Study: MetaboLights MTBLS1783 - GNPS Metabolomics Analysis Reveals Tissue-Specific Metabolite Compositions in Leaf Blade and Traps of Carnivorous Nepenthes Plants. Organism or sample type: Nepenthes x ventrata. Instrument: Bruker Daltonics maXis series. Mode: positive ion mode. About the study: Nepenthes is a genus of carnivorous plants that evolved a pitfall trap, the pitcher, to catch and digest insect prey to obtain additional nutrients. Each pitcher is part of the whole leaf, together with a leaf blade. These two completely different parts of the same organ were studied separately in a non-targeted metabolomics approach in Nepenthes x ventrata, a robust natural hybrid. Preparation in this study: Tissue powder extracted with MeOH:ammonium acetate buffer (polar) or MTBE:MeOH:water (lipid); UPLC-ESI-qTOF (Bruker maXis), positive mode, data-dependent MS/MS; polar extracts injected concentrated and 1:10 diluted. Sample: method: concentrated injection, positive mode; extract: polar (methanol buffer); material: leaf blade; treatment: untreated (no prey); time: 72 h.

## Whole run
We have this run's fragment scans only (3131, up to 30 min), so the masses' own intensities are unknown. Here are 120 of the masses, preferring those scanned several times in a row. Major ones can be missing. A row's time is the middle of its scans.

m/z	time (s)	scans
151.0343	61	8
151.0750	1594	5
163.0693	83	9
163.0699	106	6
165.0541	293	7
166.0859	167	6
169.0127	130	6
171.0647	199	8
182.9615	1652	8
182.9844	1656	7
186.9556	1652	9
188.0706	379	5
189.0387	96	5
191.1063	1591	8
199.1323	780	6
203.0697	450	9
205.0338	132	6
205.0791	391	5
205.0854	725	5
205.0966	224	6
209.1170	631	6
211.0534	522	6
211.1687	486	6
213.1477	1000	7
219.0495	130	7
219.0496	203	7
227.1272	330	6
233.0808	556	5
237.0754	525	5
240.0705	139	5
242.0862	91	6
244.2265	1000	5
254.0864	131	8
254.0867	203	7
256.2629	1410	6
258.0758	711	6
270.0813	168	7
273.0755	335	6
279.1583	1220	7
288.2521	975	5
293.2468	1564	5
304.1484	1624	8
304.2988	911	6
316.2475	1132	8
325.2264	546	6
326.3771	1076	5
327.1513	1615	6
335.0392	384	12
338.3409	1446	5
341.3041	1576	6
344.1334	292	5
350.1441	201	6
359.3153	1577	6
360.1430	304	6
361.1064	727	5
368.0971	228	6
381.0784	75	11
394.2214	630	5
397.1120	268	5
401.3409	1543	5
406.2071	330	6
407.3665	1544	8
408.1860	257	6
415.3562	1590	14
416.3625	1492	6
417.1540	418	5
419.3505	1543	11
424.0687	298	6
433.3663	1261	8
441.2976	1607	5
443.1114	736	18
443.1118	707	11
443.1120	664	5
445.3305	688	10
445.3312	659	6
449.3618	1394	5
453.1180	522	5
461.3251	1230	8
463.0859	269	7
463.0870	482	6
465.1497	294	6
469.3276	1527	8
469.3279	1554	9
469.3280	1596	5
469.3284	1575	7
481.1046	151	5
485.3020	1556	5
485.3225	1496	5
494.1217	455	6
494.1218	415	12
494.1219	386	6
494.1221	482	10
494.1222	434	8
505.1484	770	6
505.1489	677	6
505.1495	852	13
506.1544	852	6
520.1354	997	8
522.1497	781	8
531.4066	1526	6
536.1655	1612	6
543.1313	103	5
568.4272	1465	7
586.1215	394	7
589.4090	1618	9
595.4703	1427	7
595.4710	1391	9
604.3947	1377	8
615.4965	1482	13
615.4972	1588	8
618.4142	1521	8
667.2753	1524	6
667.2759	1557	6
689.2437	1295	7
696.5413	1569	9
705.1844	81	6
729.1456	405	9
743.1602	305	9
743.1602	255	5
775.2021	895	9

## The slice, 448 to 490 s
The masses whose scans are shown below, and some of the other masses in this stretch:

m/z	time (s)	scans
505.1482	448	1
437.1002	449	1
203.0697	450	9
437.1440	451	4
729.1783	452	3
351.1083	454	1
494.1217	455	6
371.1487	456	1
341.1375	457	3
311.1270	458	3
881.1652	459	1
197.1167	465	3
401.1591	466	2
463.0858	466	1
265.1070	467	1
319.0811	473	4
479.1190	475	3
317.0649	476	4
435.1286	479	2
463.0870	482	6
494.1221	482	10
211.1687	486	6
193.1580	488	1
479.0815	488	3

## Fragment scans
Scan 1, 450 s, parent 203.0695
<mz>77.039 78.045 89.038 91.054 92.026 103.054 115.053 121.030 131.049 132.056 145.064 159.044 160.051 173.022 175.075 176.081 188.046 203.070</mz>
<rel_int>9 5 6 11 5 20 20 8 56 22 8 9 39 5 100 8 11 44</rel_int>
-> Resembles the [M+H-H2O]+ spectrum of 3,4-Dimethoxycinnamic acid (COc1ccc(C=CC(=O)O)cc1OC, m/z 191.0703); the precursor differs by +C. Ion formula C12H11O3+. The formula is firmer than the structure.
Assigned peaks: m/z 203.070 C12H11O3+ (precursor) | m/z 188.046 C11H8O3+• | m/z 175.075 C11H11O2+ (CO lost) | m/z 160.051 C10H8O2+• | m/z 159.044 C10H7O2+ (C2H4O lost) | m/z 145.064 C10H9O+ (C2H2O2 lost) | m/z 132.056 C9H8O+• | m/z 131.049 C9H7O+ (C3H4O2 lost) | m/z 115.053 C9H7+ (C3H4O3 lost) | m/z 103.054 C8H7+ | m/z 91.054 C7H7+ | m/z 89.038 C7H5+

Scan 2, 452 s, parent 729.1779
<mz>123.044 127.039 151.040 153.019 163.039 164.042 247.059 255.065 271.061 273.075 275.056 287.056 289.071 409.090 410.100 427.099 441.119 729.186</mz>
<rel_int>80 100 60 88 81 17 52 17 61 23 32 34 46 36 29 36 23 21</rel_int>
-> Ion C38H33O15+, likely [M+H]+ of C38H32O15; structure open. (p = 0.95). Class: Flavonoids.
Assigned peaks: m/z 729.186 C38H33O15+ (precursor) | m/z 427.099 C22H19O9+ | m/z 410.100 C22H18O8+• | m/z 409.090 C22H17O8+ | m/z 289.071 C15H13O6+ | m/z 287.056 C15H11O6+ | m/z 273.075 C15H13O5+ | m/z 255.065 C15H11O4+ | m/z 247.059 C13H11O5+ | m/z 163.039 C9H7O3+ | m/z 127.039 C6H7O3+ | m/z 123.044 C7H7O2+

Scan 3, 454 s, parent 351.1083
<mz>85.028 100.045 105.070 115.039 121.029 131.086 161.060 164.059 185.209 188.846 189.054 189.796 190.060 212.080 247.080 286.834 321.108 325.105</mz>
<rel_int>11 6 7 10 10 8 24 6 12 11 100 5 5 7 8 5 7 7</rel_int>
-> Ion C17H19O8+, likely [M+H]+ of C17H18O8; structure open. A better scan would help confirm this. (p = 0.71).
Assigned peaks: m/z 247.080 C10H15O7+ | m/z 189.054 C11H9O3+ | m/z 161.060 C10H9O2+ | m/z 115.039 C5H7O3+ | m/z 105.070 C8H9+ | m/z 85.028 C4H5O2+

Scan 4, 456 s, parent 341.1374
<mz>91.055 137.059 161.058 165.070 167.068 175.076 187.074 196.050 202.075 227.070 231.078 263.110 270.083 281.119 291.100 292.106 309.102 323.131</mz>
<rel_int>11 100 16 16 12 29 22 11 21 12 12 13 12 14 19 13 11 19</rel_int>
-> The ion is C20H21O5+. (p = 1.00).
Assigned peaks: m/z 291.100 C19H15O3+ | m/z 227.070 C14H11O3+ | m/z 196.050 C13H8O2+• | m/z 187.074 C12H11O2+ | m/z 165.070 C13H9+ | m/z 137.059 C8H9O2+ | m/z 91.055 C7H7+

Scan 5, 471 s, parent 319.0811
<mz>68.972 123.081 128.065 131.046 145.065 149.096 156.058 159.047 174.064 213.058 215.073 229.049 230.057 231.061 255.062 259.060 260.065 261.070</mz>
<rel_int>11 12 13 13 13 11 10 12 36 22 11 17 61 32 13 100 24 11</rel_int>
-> Ion C16H15O7+, likely [M+H]+ of C16H14O7; structure open.

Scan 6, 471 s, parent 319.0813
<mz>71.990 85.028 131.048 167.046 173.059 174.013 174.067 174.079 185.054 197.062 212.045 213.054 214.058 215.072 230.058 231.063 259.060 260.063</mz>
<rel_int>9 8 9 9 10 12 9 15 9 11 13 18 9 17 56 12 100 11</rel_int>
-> Ion C16H15O7+, likely [M+H]+ of C16H14O7; structure open. (p = 0.84).
Assigned peaks: m/z 259.060 C14H11O5+ (C2H4O2 lost) | m/z 230.058 C13H10O4+• | m/z 213.054 C13H9O3+ | m/z 173.059 C11H9O2+ | m/z 85.028 C4H5O2+
Structure candidates for C16H14O7 [M+H]+, most likely first: COC(=O)C1=C2C(=O)c3c(O)cc(CO)cc3OC2C(O)C=C1 (0.09) | COC(=O)C1c2c(oc3cc(CO)cc(O)c3c2=O)C=CC1O (0.03) | other (0.88)

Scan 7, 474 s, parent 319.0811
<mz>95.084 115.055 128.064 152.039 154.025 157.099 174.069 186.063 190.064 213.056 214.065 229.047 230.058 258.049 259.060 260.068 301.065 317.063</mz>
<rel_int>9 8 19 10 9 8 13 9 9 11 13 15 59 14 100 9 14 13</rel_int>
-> Ion C16H15O7+, likely [M+H]+ of C16H14O7; structure open.

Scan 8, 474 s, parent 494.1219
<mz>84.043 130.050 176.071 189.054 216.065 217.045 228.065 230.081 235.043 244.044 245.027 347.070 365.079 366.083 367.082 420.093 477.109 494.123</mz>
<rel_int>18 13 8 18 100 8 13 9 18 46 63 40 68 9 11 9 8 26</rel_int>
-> Tentative composition C21H24N3O9S+. (p = 0.55).
Assigned peaks: m/z 494.123 C21H24N3O9S+ (precursor) | m/z 365.079 C16H17N2O6S+ | m/z 347.070 C16H15N2O5S+ | m/z 245.027 C9H9O8+ | m/z 244.044 C9H10NO7+ | m/z 217.045 C7H9N2O6+ | m/z 189.054 C11H9O3+ | m/z 130.050 C5H8NO3+
Structure candidates for C21H23N3O9S [M+H]+, most likely first: CC1=C(SCC(NC(=O)CCC(N)C(=O)O)C(=O)NCC(=O)O)C(=O)c2c(O)cccc2C1=O (0.12) | other (0.88)

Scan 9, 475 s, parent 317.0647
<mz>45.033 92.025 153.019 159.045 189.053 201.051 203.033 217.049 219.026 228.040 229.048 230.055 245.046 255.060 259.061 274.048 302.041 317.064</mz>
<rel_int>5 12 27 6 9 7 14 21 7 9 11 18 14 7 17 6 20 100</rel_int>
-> The ion is C16H13O7+.

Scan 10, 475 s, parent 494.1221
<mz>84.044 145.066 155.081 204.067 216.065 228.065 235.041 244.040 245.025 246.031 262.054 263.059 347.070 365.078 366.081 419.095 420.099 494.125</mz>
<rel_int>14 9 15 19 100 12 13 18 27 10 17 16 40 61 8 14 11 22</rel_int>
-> Tentative composition C21H24N3O9S+. (p = 0.55).
Assigned peaks: m/z 494.125 C21H24N3O9S+ (precursor) | m/z 420.099 C19H20N2O7S+• | m/z 419.095 C18H17N3O9+• | m/z 365.078 C16H17N2O6S+ | m/z 347.070 C16H15N2O5S+ | m/z 245.025 C13H9O3S+ | m/z 235.041 C12H11O3S+ | m/z 204.067 C14H8N2+• | m/z 155.081 C7H11N2O2+ | m/z 84.044 C4H6NO+
Structure candidates for C21H23N3O9S [M+H]+, most likely first: CC1=C(SCC(NC(=O)CCC(N)C(=O)O)C(=O)NCC(=O)O)C(=O)c2c(O)cccc2C1=O (0.12) | other (0.88)

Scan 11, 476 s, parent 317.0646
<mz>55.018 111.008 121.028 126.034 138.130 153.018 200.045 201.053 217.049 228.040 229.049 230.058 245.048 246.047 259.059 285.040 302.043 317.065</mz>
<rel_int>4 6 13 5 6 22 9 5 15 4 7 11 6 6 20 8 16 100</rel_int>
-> The ion is C16H13O7+. (p = 1.00).
Assigned peaks: m/z 317.065 C16H13O7+ (precursor) | m/z 285.040 C15H9O6+ (CH4O lost) | m/z 259.059 C14H11O5+ (C2H2O2 lost) | m/z 229.049 C13H9O4+ (C3H4O3 lost) | m/z 228.040 C13H8O4+• | m/z 217.049 C12H9O4+ | m/z 201.053 C12H9O3+ | m/z 200.045 C12H8O3+• | m/z 153.018 C7H5O4+ | m/z 121.028 C7H5O2+ | m/z 111.008 C5H3O3+ | m/z 55.018 C3H3O+

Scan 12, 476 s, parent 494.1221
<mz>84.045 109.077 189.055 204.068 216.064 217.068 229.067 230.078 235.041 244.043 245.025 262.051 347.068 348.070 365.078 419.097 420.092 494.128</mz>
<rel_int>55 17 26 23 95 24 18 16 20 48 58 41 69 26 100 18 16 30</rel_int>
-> Tentative composition C21H24N3O9S+. (p = 0.55).
Assigned peaks: m/z 365.078 C16H17N2O6S+ | m/z 347.068 C16H15N2O5S+ | m/z 262.051 C13H12NO3S+ | m/z 245.025 C13H9O3S+ | m/z 244.043 C9H10NO7+ | m/z 235.041 C12H11O3S+ | m/z 230.078 C10H14O6+• | m/z 204.068 C8H14NO3S+ | m/z 189.055 C11H9O3+ | m/z 84.045 C4H6NO+
Structure candidates for C21H23N3O9S [M+H]+, most likely first: CC1=C(SCC(NC(=O)CCC(N)C(=O)O)C(=O)NCC(=O)O)C(=O)c2c(O)cccc2C1=O (0.12) | other (0.88)

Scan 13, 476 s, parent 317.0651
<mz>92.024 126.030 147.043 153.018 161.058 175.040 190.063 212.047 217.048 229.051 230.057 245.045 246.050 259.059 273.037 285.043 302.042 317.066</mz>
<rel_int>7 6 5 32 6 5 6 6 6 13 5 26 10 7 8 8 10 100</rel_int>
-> The ion is C16H13O7+.

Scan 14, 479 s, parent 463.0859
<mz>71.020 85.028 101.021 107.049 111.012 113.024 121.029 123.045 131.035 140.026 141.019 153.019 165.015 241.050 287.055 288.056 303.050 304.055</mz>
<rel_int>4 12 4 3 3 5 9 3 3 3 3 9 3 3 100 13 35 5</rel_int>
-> Ion C21H19O12+, likely [M+H]+ of C21H18O12; structure open. A better scan would help confirm this. (p = 0.81).
Assigned peaks: m/z 303.050 C15H11O7+ | m/z 287.055 C15H11O6+ | m/z 85.028 C4H5O2+
Structure candidates for C21H18O12 [M+H]+, most likely first: Scutellarein-7-glucuronide, O=C(O)C1OC(Oc2cc3oc(-c4ccc(O)cc4)cc(=O)c3c(O)c2O)C(O)C(O)C1O (0.09) | Kaempferol 3-glucuronide, O=C(O)C1OC(Oc2c(-c3ccc(O)cc3)oc3cc(O)cc(O)c3c2=O)C(O)C(O)C1O (0.03) | other (0.88)

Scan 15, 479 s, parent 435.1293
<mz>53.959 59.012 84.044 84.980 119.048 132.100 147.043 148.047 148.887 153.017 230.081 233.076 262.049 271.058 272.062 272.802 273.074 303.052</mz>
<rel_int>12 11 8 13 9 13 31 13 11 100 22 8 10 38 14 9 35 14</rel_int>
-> Tentative composition C21H23O10+. Some main peaks are unassigned, so the spectrum may be mixed.

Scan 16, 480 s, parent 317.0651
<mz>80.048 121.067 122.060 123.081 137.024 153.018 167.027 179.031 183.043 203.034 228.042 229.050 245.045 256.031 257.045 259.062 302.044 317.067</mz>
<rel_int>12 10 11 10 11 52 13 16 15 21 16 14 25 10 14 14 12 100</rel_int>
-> Precursor loses C2H4O2 to 257.045. By mass alone: 123.081 C8H11O+, 122.060 C7H8NO+, 80.048 C5H6N+.

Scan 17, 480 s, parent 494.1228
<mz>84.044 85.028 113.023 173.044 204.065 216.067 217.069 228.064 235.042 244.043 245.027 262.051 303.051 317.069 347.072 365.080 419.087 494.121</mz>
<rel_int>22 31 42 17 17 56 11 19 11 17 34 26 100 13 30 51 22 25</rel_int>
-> [M+H]+ of C21H23N3O9S; a weak lead is CC1=C(SCC(NC(=O)CCC(N)C(=O)O)C(=O)NCC(=O)O)C(=O)c2c(O)cccc2C1=O or something close to it. (p = 0.50). Class: Carboxylic acids and derivatives.
Assigned peaks: m/z 494.121 C21H24N3O9S+ (precursor) | m/z 365.080 C16H17N2O6S+ | m/z 317.069 C13H17O7S+ | m/z 262.051 C13H12NO3S+ | m/z 235.042 C12H11O3S+ | m/z 216.067 C15H8N2+• | m/z 204.065 C11H10NO3+ | m/z 173.044 C7H9O5+ | m/z 113.023 C5H5O3+ | m/z 85.028 C4H5O2+ | m/z 84.044 C4H6NO+
Structure candidates for C21H23N3O9S [M+H]+, most likely first: CC1=C(SCC(NC(=O)CCC(N)C(=O)O)C(=O)NCC(=O)O)C(=O)c2c(O)cccc2C1=O (0.33) | other (0.67)

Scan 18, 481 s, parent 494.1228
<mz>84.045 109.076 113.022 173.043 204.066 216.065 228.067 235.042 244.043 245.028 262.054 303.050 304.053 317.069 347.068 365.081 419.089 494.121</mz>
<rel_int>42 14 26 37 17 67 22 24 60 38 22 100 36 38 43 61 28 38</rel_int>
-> [M+H]+ of C21H23N3O9S; a weak lead is CC1=C(SCC(NC(=O)CCC(N)C(=O)O)C(=O)NCC(=O)O)C(=O)c2c(O)cccc2C1=O or something close to it. (p = 0.50).
Assigned peaks: m/z 494.121 C21H24N3O9S+ (precursor) | m/z 419.089 C19H19N2O7S+ (C2H5NO2 lost) | m/z 347.068 C16H15N2O5S+ | m/z 317.069 C13H17O7S+ | m/z 245.028 C9H9O8+ | m/z 244.043 C9H10NO7+ | m/z 204.066 C11H10NO3+ | m/z 173.043 C7H9O5+ | m/z 113.022 C5H5O3+ | m/z 109.076 C6H9N2+ | m/z 84.045 C4H6NO+
Structure candidates for C21H23N3O9S [M+H]+, most likely first: CC1=C(SCC(NC(=O)CCC(N)C(=O)O)C(=O)NCC(=O)O)C(=O)c2c(O)cccc2C1=O (0.33) | other (0.67)

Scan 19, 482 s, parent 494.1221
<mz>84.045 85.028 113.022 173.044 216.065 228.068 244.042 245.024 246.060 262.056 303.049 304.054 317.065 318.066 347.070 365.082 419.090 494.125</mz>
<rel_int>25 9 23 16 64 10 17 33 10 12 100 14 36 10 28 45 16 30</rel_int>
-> [M+H]+ of C21H23N3O9S; a weak lead is CC1=C(SCC(NC(=O)CCC(N)C(=O)O)C(=O)NCC(=O)O)C(=O)c2c(O)cccc2C1=O or something close to it. (p = 0.50). Class: Carboxylic acids and derivatives.
Assigned peaks: m/z 494.125 C21H24N3O9S+ (precursor) | m/z 419.090 C19H19N2O7S+ (C2H5NO2 lost) | m/z 365.082 C19H15N3O3S+• | m/z 347.070 C16H15N2O5S+ | m/z 262.056 C9H12NO8+ | m/z 246.060 C9H12NO7+ | m/z 228.068 C10H14NO3S+ | m/z 173.044 C7H9O5+ | m/z 113.022 C5H5O3+ | m/z 85.028 C4H5O2+ | m/z 84.045 C4H6NO+
Structure candidates for C21H23N3O9S [M+H]+, most likely first: CC1=C(SCC(NC(=O)CCC(N)C(=O)O)C(=O)NCC(=O)O)C(=O)c2c(O)cccc2C1=O (0.33) | other (0.67)

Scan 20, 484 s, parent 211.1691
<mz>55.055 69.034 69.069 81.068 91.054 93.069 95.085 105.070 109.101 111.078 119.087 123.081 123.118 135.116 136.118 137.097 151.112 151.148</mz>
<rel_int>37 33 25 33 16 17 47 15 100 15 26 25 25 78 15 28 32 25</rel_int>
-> Ion C13H23O2+, likely [M+H]+ of C13H22O2; structure open. (p = 0.79).
Assigned peaks: m/z 151.148 C11H19+ (C2H4O2 lost) | m/z 135.116 C10H15+ (C3H8O2 lost) | m/z 123.081 C8H11O+ (C5H12O lost) | m/z 109.101 C8H13+ | m/z 105.070 C8H9+ | m/z 95.085 C7H11+ | m/z 93.069 C7H9+ | m/z 91.054 C7H7+ | m/z 69.069 C5H9+ | m/z 69.034 C4H5O+ | m/z 55.055 C4H7+

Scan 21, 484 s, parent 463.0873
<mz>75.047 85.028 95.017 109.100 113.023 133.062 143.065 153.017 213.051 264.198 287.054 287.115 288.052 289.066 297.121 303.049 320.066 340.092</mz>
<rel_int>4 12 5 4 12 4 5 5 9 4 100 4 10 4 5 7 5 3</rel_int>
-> [M+H]+ of C21H18O12; a weak lead is Kaempferol 3-glucuronide, O=C(O)C1OC(Oc2c(-c3ccc(O)cc3)oc3cc(O)cc(O)c3c2=O)C(O)C(O)C1O or something close to it. (p = 0.57). Class: Flavonoids.
Assigned peaks: m/z 303.049 C15H11O7+ | m/z 287.054 C15H11O6+ | m/z 153.017 C7H5O4+ | m/z 113.023 C5H5O3+ | m/z 85.028 C4H5O2+
Structure candidates for C21H18O12 [M+H]+, most likely first: Kaempferol 3-glucuronide, O=C(O)C1OC(Oc2c(-c3ccc(O)cc3)oc3cc(O)cc(O)c3c2=O)C(O)C(O)C1O (0.18) | O=CC(O)C(O)C(O)C(O)C(=O)Oc1c(-c2ccc(O)cc2)oc2cc(O)cc(O)c2c1=O (0.06) | other (0.76)

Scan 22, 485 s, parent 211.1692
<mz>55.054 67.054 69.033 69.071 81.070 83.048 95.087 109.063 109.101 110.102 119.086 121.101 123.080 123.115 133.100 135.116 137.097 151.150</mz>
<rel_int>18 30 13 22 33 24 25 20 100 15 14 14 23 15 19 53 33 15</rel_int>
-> Ion C13H23O2+, likely [M+H]+ of C13H22O2; structure open. (p = 0.80).
Assigned peaks: m/z 135.116 C10H15+ (C3H8O2 lost) | m/z 123.080 C8H11O+ (C5H12O lost) | m/z 121.101 C9H13+ (C4H10O2 lost) | m/z 109.101 C8H13+ | m/z 83.048 C5H7O+ | m/z 81.070 C6H9+ | m/z 69.033 C4H5O+ | m/z 67.054 C5H7+ | m/z 55.054 C4H7+

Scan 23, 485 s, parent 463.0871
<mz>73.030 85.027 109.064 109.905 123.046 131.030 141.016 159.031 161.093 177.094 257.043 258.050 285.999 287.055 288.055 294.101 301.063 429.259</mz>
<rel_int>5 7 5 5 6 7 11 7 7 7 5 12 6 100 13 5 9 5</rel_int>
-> Ion C21H19O12+, likely [M+H]+ of C21H18O12; structure open. (p = 0.87). Class: Flavonoids.
Assigned peaks: m/z 287.055 C15H11O6+ | m/z 257.043 C14H9O5+ | m/z 109.064 C7H9O+
Structure candidates, most likely first: Scutellarein-7-glucuronide, O=C(O)C1OC(Oc2cc3oc(-c4ccc(O)cc4)cc(=O)c3c(O)c2O)C(O)C(O)C1O as [M+H]+ (0.22) | O=C(O)C1OC(Oc2cc3c(O)cc(O)cc3[o+]c2-c2ccc(O)c(O)c2)C(O)C(O)C1O as [M]+ (0.05) | Kaempferol 3-glucuronide, O=C(O)C1OC(Oc2c(-c3ccc(O)cc3)oc3cc(O)cc(O)c3c2=O)C(O)C(O)C1O as [M+H]+ (0.04) | other (0.69)

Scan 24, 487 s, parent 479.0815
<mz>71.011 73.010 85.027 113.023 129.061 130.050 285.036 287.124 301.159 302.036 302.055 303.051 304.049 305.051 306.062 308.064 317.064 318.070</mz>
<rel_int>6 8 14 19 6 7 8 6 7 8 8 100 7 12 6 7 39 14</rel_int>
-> The ion is C21H19O13+.

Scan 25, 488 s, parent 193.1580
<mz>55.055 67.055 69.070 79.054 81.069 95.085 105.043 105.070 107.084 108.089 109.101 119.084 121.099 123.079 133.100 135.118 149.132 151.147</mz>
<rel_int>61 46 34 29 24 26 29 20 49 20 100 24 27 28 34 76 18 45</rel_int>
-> Elutes with scan 20, and the two masses fit one molecule, C13H22O2, as [M+H]+ there and [M+H-H2O]+ here. That would make the ion C13H21O+.
Assigned peaks: m/z 151.147 C11H19+ (C2H2O lost) | m/z 149.132 C11H17+ (C2H4O lost) | m/z 133.100 C10H13+ (C3H8O lost) | m/z 123.079 C8H11O+ (C5H10 lost) | m/z 109.101 C8H13+ (C5H8O lost) | m/z 107.084 C8H11+ (C5H10O lost) | m/z 105.070 C8H9+ (C5H12O lost) | m/z 95.085 C7H11+ (C6H10O lost) | m/z 81.069 C6H9+ | m/z 79.054 C6H7+ | m/z 69.070 C5H9+ | m/z 67.055 C5H7+
Structure candidates for C13H20O [M+H]+, most likely first: beta-ionone, CC(=O)C=CC1=C(C)CCCC1(C)C (0.24) | pseudoionone, CC(=O)C=CC=C(C)CCC=C(C)C (0.22) | 5,8-Megastigmadien-4-one, CC=CCC1=C(C)C(=O)CCC1(C)C (0.09) | other (0.45)

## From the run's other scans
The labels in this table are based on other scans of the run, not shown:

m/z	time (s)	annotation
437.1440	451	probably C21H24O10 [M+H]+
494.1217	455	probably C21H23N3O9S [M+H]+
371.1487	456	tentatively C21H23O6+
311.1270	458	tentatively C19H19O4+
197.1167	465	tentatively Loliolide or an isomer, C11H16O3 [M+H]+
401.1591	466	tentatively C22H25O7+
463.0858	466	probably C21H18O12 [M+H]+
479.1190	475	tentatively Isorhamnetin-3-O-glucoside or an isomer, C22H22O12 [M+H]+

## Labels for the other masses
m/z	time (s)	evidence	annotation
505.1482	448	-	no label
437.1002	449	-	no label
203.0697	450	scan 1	C12H11O3+
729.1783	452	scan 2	probably C38H32O15 [M+H]+
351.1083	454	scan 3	probably C17H18O8 [M+H]+
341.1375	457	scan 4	C20H21O5+
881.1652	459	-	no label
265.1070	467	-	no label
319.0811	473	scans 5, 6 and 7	probably C16H14O7 [M+H]+
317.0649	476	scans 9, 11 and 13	probably C16H13O7+
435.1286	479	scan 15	tentatively C21H23O10+ (the spectrum may be mixed)
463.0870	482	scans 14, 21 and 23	tentatively Kaempferol 3-glucuronide or an isomer, C21H18O12 [M+H]+
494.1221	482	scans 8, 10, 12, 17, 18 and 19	tentatively CC1=C(SCC(NC(=O)CCC(N)C(=O)O)C(=O)NCC(=O)O)C(=O)c2c(O)cccc2C1=O or an isomer, C21H23N3O9S [M+H]+
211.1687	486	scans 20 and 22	probably C13H22O2 [M+H]+
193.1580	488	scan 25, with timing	probably [M+H-H2O]+ of the molecule that gives 211.1687 (C13H22O2)
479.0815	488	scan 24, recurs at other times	probably C21H19O13+ (perhaps background, or a peak's tail)

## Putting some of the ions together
- At 486 s, 2 masses probably come from one molecule, C13H22O2: 211.1687 [M+H]+ and 193.1580 [M+H-H2O]+.